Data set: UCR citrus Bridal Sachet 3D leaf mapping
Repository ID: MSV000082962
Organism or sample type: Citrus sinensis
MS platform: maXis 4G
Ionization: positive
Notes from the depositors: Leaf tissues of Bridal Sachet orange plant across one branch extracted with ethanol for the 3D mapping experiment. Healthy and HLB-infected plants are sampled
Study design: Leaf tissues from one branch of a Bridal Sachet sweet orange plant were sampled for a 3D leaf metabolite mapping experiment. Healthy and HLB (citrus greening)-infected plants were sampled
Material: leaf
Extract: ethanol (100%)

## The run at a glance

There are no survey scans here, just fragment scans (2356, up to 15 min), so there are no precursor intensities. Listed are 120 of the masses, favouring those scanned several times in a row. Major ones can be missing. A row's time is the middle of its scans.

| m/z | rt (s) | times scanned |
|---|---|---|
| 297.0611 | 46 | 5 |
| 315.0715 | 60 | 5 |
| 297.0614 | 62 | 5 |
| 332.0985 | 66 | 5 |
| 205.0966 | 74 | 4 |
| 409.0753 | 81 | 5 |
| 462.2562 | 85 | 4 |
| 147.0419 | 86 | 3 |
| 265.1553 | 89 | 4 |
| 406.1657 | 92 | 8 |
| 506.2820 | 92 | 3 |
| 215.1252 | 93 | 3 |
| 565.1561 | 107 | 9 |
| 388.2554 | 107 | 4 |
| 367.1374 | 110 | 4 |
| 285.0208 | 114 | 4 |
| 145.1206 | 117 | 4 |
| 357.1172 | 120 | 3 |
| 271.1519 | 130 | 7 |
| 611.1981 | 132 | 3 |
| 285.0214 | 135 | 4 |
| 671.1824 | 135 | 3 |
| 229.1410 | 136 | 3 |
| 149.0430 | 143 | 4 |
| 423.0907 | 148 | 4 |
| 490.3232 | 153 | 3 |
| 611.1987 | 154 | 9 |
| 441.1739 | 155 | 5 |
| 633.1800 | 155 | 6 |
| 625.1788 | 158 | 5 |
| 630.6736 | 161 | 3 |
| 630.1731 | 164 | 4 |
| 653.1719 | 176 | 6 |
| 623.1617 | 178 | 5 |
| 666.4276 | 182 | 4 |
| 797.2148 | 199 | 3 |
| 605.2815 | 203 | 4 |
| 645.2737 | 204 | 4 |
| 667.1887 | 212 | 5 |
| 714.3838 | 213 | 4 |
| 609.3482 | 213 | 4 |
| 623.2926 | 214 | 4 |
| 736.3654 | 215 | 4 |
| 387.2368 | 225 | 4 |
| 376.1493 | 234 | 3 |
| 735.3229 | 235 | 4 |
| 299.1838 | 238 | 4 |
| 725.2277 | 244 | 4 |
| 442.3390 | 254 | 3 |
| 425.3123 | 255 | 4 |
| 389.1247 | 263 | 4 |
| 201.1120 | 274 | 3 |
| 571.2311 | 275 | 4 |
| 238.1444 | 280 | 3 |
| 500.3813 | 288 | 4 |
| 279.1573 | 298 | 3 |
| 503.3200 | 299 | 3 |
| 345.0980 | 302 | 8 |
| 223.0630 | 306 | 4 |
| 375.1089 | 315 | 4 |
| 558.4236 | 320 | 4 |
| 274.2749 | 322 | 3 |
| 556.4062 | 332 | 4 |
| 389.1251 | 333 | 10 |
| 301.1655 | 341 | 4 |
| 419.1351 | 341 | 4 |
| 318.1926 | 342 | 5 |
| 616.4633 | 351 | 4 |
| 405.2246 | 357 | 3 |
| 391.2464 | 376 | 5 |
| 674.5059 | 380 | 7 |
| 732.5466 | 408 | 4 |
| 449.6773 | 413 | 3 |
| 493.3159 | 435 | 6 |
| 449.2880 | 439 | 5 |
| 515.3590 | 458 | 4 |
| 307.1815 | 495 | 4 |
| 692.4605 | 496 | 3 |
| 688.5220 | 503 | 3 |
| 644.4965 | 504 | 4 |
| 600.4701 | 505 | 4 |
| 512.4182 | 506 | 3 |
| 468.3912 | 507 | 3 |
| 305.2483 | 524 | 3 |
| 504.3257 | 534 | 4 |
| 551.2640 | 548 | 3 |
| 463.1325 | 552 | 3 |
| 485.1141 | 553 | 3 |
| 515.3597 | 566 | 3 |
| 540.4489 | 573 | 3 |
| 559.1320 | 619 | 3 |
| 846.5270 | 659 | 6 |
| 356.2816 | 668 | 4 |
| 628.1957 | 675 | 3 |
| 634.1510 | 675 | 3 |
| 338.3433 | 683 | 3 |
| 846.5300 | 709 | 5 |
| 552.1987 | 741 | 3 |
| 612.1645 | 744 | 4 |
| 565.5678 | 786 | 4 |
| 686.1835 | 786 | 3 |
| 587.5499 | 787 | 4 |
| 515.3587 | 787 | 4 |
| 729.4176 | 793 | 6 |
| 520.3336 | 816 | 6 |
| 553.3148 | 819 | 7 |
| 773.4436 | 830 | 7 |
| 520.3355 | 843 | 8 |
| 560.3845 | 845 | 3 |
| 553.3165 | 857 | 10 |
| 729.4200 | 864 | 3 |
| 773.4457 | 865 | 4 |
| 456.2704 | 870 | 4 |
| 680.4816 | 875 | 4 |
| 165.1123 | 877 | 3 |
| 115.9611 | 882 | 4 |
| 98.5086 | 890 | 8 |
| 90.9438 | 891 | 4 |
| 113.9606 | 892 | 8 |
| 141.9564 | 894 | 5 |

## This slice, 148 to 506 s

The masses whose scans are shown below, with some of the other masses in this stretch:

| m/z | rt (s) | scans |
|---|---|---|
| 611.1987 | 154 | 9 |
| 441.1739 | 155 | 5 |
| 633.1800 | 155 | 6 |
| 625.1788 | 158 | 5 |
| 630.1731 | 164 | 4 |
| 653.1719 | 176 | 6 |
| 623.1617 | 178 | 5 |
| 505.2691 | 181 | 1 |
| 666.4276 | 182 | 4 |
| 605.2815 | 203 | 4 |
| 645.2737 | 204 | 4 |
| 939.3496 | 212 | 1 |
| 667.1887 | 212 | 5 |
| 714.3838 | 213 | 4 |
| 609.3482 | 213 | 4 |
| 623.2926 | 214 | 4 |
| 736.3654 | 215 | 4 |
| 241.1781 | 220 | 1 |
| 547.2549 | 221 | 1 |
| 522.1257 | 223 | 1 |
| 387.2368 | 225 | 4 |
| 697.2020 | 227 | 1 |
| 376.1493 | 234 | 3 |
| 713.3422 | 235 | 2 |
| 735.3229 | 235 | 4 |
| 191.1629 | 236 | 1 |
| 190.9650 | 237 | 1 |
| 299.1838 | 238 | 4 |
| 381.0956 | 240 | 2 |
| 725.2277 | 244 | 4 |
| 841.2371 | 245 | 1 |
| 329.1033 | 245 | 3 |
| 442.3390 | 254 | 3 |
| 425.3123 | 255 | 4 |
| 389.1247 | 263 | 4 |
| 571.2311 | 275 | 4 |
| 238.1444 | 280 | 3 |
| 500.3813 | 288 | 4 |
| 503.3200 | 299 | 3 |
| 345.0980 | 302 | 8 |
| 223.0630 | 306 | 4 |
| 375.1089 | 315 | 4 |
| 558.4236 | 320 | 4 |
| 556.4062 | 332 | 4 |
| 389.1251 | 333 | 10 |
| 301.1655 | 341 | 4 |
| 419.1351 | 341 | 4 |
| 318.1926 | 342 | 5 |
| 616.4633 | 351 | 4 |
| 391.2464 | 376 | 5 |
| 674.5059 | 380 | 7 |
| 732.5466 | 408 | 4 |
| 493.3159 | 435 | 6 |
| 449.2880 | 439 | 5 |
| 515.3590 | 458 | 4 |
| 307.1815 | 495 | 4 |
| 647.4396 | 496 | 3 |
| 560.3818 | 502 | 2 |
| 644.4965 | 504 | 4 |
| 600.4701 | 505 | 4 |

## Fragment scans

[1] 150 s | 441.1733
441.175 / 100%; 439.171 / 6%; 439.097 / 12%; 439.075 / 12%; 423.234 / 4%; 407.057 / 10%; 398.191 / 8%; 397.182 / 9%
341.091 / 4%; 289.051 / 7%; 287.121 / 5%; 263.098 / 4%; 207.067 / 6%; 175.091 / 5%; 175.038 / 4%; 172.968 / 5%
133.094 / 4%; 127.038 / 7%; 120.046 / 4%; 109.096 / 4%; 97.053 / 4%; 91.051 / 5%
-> Best ion formula, uncertain: C19H30NaO10+. A better scan would help confirm this.

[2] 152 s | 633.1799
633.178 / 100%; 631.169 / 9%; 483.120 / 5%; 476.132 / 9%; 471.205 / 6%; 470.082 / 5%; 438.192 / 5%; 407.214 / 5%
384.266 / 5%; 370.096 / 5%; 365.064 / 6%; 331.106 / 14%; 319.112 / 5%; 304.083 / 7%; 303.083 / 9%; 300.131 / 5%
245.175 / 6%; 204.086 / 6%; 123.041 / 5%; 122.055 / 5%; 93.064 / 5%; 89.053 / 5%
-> [M+Na]+ of C28H34O15; probably COc1cc(C2CC(=O)c3c(O)cc(OC4OC(CO)C(O)C(O)C4OC4OC(C)C(O)C(O)C4O)cc3O2)ccc1O or a near isomer. A better scan would help confirm this.
Peak formulas, by exact mass:
  123.041 = C5H8NaO2+
  245.175 = C13H25O4+
  483.120 = C23H24NaO10+
  633.178 = precursor

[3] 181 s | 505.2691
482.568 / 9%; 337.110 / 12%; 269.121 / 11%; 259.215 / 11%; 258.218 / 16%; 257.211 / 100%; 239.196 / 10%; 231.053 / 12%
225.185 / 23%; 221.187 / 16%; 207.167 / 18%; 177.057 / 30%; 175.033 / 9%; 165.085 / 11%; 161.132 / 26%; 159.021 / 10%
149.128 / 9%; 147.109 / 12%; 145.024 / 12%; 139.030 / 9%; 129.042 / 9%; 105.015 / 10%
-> Best ion formula, uncertain: C24H41O11+. A better scan would help confirm this.
Peak formulas, by exact mass:
  161.132 = C12H17+
  221.187 = C15H25O+
  225.185 = C14H25O2+
  257.211 = C15H29O3+
  269.121 = C10H21O8+
  337.110 = C13H21O10+

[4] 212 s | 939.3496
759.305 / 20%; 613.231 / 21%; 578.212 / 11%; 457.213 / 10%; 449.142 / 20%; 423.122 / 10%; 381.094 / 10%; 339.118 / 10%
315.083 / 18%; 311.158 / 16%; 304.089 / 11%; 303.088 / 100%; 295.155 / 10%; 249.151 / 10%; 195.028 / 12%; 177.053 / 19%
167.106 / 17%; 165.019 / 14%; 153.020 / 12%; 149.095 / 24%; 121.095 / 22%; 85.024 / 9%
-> C44H59O22+; most likely C44H58O22 as [M+H]+. No structure assigned. A better scan would help confirm this.
Peak formulas, by exact mass:
  149.095 = C10H13O+
  165.019 = C8H5O4+
  167.106 = C10H15O2+
  177.053 = C10H9O3+
  195.028 = C9H7O5+
  295.155 = C16H23O5+
  303.088 = C16H15O6+
  315.083 = C17H15O6+
  381.094 = C21H17O7+
  423.122 = C27H19O5+
  449.142 = C22H25O10+
  457.213 = C33H29O2+

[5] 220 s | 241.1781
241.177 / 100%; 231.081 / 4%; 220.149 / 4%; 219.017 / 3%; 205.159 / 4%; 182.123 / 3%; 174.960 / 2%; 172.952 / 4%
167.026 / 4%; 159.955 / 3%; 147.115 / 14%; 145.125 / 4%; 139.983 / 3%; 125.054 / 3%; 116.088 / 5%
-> Composition C12H26NaO3+; not identified further. This ion alone may not settle the call.

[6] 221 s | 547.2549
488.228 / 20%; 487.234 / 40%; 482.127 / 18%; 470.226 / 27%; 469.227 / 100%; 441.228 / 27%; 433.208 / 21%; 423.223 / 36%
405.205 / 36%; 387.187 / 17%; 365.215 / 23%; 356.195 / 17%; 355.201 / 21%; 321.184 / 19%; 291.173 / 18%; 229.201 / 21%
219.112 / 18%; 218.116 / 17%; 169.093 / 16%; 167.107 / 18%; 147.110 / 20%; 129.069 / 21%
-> Precursor loses C2H4O2 to 487.234. Ranked ion formulas (unconfirmed): C33H36N2NaO4+ 0.33. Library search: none.

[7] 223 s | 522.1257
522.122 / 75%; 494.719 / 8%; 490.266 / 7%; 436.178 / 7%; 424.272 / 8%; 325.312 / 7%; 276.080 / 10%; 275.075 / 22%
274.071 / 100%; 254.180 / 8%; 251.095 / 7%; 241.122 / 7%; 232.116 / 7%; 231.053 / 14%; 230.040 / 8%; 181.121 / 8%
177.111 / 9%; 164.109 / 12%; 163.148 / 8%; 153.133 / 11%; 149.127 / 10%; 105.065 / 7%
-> By mass alone: 163.148 C12H19+, 149.127 C6H17N2O2+. Formula: undetermined. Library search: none.

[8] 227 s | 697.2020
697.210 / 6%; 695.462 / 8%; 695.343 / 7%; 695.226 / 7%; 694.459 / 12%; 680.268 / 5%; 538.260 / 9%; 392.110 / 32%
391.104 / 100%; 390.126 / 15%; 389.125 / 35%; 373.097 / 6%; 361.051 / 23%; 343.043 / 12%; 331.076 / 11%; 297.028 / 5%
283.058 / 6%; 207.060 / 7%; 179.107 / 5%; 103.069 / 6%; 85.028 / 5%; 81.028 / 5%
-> Best ion formula, uncertain: C31H37O18+. A better scan would help confirm this.
Peak formulas, by exact mass:
  85.028 = C4H5O2+
  179.107 = C11H15O2+
  283.058 = C16H11O5+
  343.043 = C17H11O8+
Ranked candidates for C31H36O18 [M+H]+:
  COc1cc(-c2oc3c(OC)c(O)c(OC)c(OC)c3c(=O)c2OC2OC(COC(=O)CC(C)(O)CC(=O)O)C(O)C(O)C2O)ccc1O 16%
  other 84%

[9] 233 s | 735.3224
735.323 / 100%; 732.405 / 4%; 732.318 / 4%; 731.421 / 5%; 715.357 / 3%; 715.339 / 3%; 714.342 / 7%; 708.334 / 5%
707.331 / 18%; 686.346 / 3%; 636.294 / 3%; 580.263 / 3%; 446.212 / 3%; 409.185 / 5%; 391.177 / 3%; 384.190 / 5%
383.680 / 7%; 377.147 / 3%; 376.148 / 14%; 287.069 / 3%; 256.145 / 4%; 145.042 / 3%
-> Tentatively Citrusin II, CC1NC(=O)C2CCCN2C(=O)CNC(=O)CNC(=O)C(Cc2c[nH]c3ccccc23)NC(=O)C(Cc2ccccc2)NC(=O)C2CCCN2C1=O or a related isomer (C37H44N8O7, [M+Na]+). A better scan would help confirm this.
Peak formulas, by exact mass:
  707.331 = C36H44N8NaO6+ loss of CO
  735.323 = precursor

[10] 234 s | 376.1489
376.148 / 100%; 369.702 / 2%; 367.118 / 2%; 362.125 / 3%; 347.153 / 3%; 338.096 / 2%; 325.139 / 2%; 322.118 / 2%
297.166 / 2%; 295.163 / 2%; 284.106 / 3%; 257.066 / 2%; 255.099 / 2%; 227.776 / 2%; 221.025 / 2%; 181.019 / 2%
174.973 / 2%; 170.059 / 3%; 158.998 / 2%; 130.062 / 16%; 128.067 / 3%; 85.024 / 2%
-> Precursor loses 3 H2O to 322.118. Formula: undetermined. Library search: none.

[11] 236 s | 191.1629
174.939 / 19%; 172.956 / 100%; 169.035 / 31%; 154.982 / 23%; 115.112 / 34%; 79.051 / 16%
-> Composition C10H23O3+; not identified further. A better scan would help confirm this.

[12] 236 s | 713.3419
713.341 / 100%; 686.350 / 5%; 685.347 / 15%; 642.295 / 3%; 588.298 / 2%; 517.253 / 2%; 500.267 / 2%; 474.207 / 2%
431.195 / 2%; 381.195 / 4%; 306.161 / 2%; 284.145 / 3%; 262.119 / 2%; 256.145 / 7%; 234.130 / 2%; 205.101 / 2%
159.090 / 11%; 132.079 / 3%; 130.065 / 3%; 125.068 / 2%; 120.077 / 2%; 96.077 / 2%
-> Appears at about the same time as scan 9, and together they fit one molecule, C37H44N8O7, as [M+Na]+ there and [M+H]+ here. That would make the ion C37H45N8O7+.
Peak formulas, by exact mass:
  120.077 = C3H10N3O2+
  130.065 = C9H8N+
  132.079 = C9H10N+
  159.090 = C10H11N2+
  205.101 = C16H13+
  256.145 = C15H18N3O+
  306.161 = C19H20N3O+
  642.295 = C35H40N5O7+ loss of C2H5N3
  685.347 = C36H45N8O6+ loss of CO
  713.341 = precursor
Ranked candidates for C37H44N8O7 [M+H]+:
  CC1NC(=O)CNC(=O)CNC(=O)C(Cc2ccccc2)NC(=O)C(Cc2c[nH]c3ccccc23)NC(=O)C2CCCN2C(=O)C2CCCN2C1=O (in silico) 19%
  other 81%

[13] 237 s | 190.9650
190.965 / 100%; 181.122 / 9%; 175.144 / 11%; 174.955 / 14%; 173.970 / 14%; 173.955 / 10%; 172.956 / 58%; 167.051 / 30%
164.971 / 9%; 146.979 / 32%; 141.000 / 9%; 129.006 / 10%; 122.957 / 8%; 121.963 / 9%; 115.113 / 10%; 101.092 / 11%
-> Composition C7H5Cl2O2+; not identified further. A better scan would help confirm this.

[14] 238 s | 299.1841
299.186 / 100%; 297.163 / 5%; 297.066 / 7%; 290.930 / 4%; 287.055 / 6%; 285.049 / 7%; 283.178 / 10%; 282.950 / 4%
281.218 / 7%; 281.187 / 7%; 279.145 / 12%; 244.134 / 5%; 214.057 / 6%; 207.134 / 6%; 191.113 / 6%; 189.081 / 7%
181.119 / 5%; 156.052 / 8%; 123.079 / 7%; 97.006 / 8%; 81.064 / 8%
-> Best ion formula, uncertain: C16H27O5+. A better scan would help confirm this.

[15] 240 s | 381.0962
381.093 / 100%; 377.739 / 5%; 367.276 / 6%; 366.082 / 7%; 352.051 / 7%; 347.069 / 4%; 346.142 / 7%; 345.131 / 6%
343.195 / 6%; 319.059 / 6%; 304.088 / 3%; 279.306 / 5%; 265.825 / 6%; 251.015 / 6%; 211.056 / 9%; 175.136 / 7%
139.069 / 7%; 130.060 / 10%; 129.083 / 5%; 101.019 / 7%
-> Best ion formula, uncertain: C19H18NaO7+. A better scan would help confirm this.

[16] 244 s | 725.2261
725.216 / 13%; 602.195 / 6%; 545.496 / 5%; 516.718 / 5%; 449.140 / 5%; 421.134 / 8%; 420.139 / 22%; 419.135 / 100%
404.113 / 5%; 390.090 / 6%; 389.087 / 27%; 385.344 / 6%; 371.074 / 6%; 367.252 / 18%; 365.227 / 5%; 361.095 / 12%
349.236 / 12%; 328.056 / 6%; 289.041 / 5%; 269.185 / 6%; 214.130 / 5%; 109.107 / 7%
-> C33H41O18+; most likely C33H40O18 as [M+H]+. No structure assigned.
Peak formulas, by exact mass:
  289.041 = C7H13O12+
  349.236 = C21H33O4+
  361.095 = C11H21O13+
  365.227 = C28H29+
  371.074 = C19H15O8+
  389.087 = C19H17O9+
  421.134 = C17H25O12+
  449.140 = C22H25O10+
Ranked candidates for C33H40O18 [M+H]+:
  Natsudaidain 3-(4-O-3-hydroxy-3-methylglutaroylglucoside), COc1ccc(-c2oc3c(OC)c(OC)c(OC)c(OC)c3c(=O)c2OC2OC(CO)C(OC(=O)CC(C)(O)CC(=O)O)C(O)C2O)cc1OC 20%
  COc1ccc(-c2oc3c(OC)c(OC)c(OC)c(OC)c3c(=O)c2OC2OC(COC(=O)CC(C)(O)CC(=O)O)C(O)C(O)C2O)cc1OC 19%
  other 61%

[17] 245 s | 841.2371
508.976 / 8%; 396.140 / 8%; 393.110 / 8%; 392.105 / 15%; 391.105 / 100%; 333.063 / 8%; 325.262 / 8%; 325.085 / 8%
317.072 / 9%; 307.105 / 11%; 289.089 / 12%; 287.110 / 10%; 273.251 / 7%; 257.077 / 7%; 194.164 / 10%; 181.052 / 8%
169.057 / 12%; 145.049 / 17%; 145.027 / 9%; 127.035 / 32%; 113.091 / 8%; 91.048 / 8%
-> Best ion formula, uncertain: C37H45O22+. A better scan would help confirm this.
Peak formulas, by exact mass:
  145.027 = C9H5O2+
  145.049 = C6H9O4+
  287.110 = C13H19O7+
  289.089 = C12H17O8+
  317.072 = C9H17O12+
  325.085 = C22H13O3+
  333.063 = C9H17O13+
  391.105 = C12H23O14+

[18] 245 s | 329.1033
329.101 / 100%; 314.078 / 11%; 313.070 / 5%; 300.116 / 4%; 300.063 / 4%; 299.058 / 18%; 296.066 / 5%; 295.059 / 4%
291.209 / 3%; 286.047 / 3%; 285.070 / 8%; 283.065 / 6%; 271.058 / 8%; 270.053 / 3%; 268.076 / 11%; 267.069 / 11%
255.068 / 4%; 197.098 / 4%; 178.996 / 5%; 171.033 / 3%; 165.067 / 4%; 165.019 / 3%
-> Best ion formula, uncertain: C18H17O6+.

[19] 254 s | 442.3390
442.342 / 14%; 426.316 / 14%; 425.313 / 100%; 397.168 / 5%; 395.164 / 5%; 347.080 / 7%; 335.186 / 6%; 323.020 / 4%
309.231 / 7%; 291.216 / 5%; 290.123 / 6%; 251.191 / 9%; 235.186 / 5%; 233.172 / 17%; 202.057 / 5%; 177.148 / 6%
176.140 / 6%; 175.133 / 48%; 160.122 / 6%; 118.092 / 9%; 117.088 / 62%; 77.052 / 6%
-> Best ion formula, uncertain: C21H48NO8+. This ion alone may not settle the call.
Peak formulas, by exact mass:
  175.133 = C9H19O3+
  177.148 = C9H21O3+
  233.172 = C12H25O4+
  425.313 = C21H45O8+ loss of NH3

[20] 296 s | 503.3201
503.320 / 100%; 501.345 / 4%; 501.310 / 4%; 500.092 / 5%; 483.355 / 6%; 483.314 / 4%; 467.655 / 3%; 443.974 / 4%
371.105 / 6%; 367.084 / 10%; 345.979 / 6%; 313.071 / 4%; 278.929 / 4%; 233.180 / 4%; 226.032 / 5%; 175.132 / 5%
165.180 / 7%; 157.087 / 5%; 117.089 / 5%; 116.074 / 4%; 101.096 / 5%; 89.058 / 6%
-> Precursor loses HF to 483.314. By mass alone: 89.058 C4H9O2+. Commonly read as 89.058 (polyethylene glycol unit), though other structures fit. Formula: undetermined. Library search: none.

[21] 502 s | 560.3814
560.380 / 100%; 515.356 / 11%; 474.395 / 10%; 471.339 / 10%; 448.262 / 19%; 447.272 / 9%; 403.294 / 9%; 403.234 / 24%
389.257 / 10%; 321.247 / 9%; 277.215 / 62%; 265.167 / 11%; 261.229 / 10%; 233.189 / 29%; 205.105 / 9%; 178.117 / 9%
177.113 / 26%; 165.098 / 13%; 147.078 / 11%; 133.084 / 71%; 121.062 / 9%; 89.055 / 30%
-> C29H54NO9+; most likely C29H50O9 as [M+NH4]+. No structure assigned. A better scan would help confirm this.
Peak formulas, by exact mass:
  133.084 = C6H13O3+
  177.113 = C8H17O4+
  205.105 = C9H17O5+
  233.189 = C16H25O+
  277.215 = C18H29O2+
  403.234 = C20H35O8+
  447.272 = C26H39O6+
  515.356 = C28H51O8+ loss of CH3NO
  560.380 = precursor
Ranked candidates for C29H50O9 [M+NH4]+:
  CC(C)(C)CC(C)(C)c1ccc(OCCOCCOCCOCCOCCOCCOCCOC=O)cc1 (in silico) 10%
  other 90%

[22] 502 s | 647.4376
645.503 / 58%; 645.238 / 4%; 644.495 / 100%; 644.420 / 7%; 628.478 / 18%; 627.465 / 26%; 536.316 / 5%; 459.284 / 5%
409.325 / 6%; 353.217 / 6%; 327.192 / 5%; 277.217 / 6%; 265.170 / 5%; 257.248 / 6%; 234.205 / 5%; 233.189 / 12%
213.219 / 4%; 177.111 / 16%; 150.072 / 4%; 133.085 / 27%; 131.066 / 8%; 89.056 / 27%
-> C34H63O11+; most likely C34H62O11 as [M+H]+. No structure assigned. Much of the strong signal is not assigned to this ion.

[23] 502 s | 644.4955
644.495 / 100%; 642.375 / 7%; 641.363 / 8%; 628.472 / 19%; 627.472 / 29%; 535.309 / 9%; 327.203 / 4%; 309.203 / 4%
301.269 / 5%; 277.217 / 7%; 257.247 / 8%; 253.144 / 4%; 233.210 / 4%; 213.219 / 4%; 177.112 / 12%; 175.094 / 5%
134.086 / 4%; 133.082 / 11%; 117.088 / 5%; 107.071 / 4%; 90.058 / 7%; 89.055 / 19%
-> Best ion formula, uncertain: C32H70NO11+.

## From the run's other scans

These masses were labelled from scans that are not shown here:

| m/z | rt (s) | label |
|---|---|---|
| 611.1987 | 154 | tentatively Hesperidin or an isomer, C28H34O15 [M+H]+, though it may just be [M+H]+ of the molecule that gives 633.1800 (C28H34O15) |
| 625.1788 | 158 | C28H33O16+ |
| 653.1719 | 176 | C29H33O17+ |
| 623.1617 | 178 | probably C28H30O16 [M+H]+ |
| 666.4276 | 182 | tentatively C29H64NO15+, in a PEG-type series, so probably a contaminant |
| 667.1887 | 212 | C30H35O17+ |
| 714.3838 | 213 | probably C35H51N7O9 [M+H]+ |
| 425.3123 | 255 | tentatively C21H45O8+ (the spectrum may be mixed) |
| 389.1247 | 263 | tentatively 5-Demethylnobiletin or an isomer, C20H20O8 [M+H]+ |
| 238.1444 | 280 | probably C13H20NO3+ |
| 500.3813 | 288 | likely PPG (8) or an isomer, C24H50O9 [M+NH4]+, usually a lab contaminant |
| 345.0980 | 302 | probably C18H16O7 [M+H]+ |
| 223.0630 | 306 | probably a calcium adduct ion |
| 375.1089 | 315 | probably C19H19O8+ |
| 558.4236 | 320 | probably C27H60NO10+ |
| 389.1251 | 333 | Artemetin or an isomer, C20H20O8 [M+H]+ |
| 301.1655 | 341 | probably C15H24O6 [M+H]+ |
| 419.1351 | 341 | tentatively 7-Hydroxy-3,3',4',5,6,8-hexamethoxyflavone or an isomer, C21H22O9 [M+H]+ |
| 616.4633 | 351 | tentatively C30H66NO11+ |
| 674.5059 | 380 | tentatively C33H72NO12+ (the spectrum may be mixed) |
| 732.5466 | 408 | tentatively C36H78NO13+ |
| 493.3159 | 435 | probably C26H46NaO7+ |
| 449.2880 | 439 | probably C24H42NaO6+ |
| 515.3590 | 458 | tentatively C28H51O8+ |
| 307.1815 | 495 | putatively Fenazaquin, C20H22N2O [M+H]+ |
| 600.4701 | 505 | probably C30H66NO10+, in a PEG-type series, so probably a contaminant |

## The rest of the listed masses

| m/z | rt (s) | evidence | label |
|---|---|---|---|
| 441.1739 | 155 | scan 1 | tentatively C19H30NaO10+ |
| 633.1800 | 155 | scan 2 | likely COc1cc(C2CC(=O)c3c(O)cc(OC4OC(CO)C(O)C(O)C4OC4OC(C)C(O)C(O)C4O)cc3O2)ccc1O or an isomer, C28H34O15 [M+Na]+ |
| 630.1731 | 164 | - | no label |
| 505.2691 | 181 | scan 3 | tentatively C24H41O11+ |
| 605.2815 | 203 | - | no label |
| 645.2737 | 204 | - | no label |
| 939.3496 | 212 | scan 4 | probably C44H58O22 [M+H]+ |
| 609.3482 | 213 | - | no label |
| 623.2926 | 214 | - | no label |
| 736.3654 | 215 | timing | probably [M+Na]+ of the molecule that gives 714.3838 (C35H51N7O9) |
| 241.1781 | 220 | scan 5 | probably C12H26NaO3+ |
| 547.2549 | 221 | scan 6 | no label |
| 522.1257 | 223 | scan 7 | no label |
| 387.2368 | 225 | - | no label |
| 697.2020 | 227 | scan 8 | tentatively C31H37O18+ |
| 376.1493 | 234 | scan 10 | no label |
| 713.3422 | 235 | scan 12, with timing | probably [M+H]+ of the molecule that gives 735.3229 (tentatively Citrusin II or an isomer) |
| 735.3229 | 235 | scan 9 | tentatively Citrusin II or an isomer, C37H44N8O7 [M+Na]+ |
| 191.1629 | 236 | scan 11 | probably C10H23O3+ |
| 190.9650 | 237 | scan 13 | probably C7H5Cl2O2+ |
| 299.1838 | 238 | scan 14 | tentatively C16H27O5+ |
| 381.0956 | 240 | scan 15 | tentatively C19H18NaO7+ |
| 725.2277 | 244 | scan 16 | probably C33H40O18 [M+H]+ |
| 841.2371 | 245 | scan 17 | tentatively C37H45O22+ |
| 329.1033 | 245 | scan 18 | tentatively C18H17O6+ |
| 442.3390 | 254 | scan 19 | tentatively C21H48NO8+ |
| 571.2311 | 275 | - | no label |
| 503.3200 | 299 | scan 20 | no label |
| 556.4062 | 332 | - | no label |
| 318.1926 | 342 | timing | probably [M+NH4]+ of the molecule that gives 301.1655 (C15H24O6) |
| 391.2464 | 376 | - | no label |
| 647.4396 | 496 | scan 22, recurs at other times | probably C34H62O11 [M+H]+ (the spectrum may be mixed) (perhaps background, or a peak's tail) |
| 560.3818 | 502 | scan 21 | probably C29H50O9 [M+NH4]+ |
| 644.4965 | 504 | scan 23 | tentatively C32H70NO11+, in a PEG-type series, so probably a contaminant |

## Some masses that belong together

- At 213 s, 2 masses probably come from one molecule, C35H51N7O9: 714.3838 [M+H]+ and 736.3654 [M+Na]+.
- At 235 s, 2 masses probably come from one molecule, tentatively Citrusin II or an isomer (C37H44N8O7): 735.3229 [M+Na]+ and 713.3422 [M+H]+.
- At 341 s, 2 masses probably come from one molecule, C15H24O6: 301.1655 [M+H]+ and 318.1926 [M+NH4]+.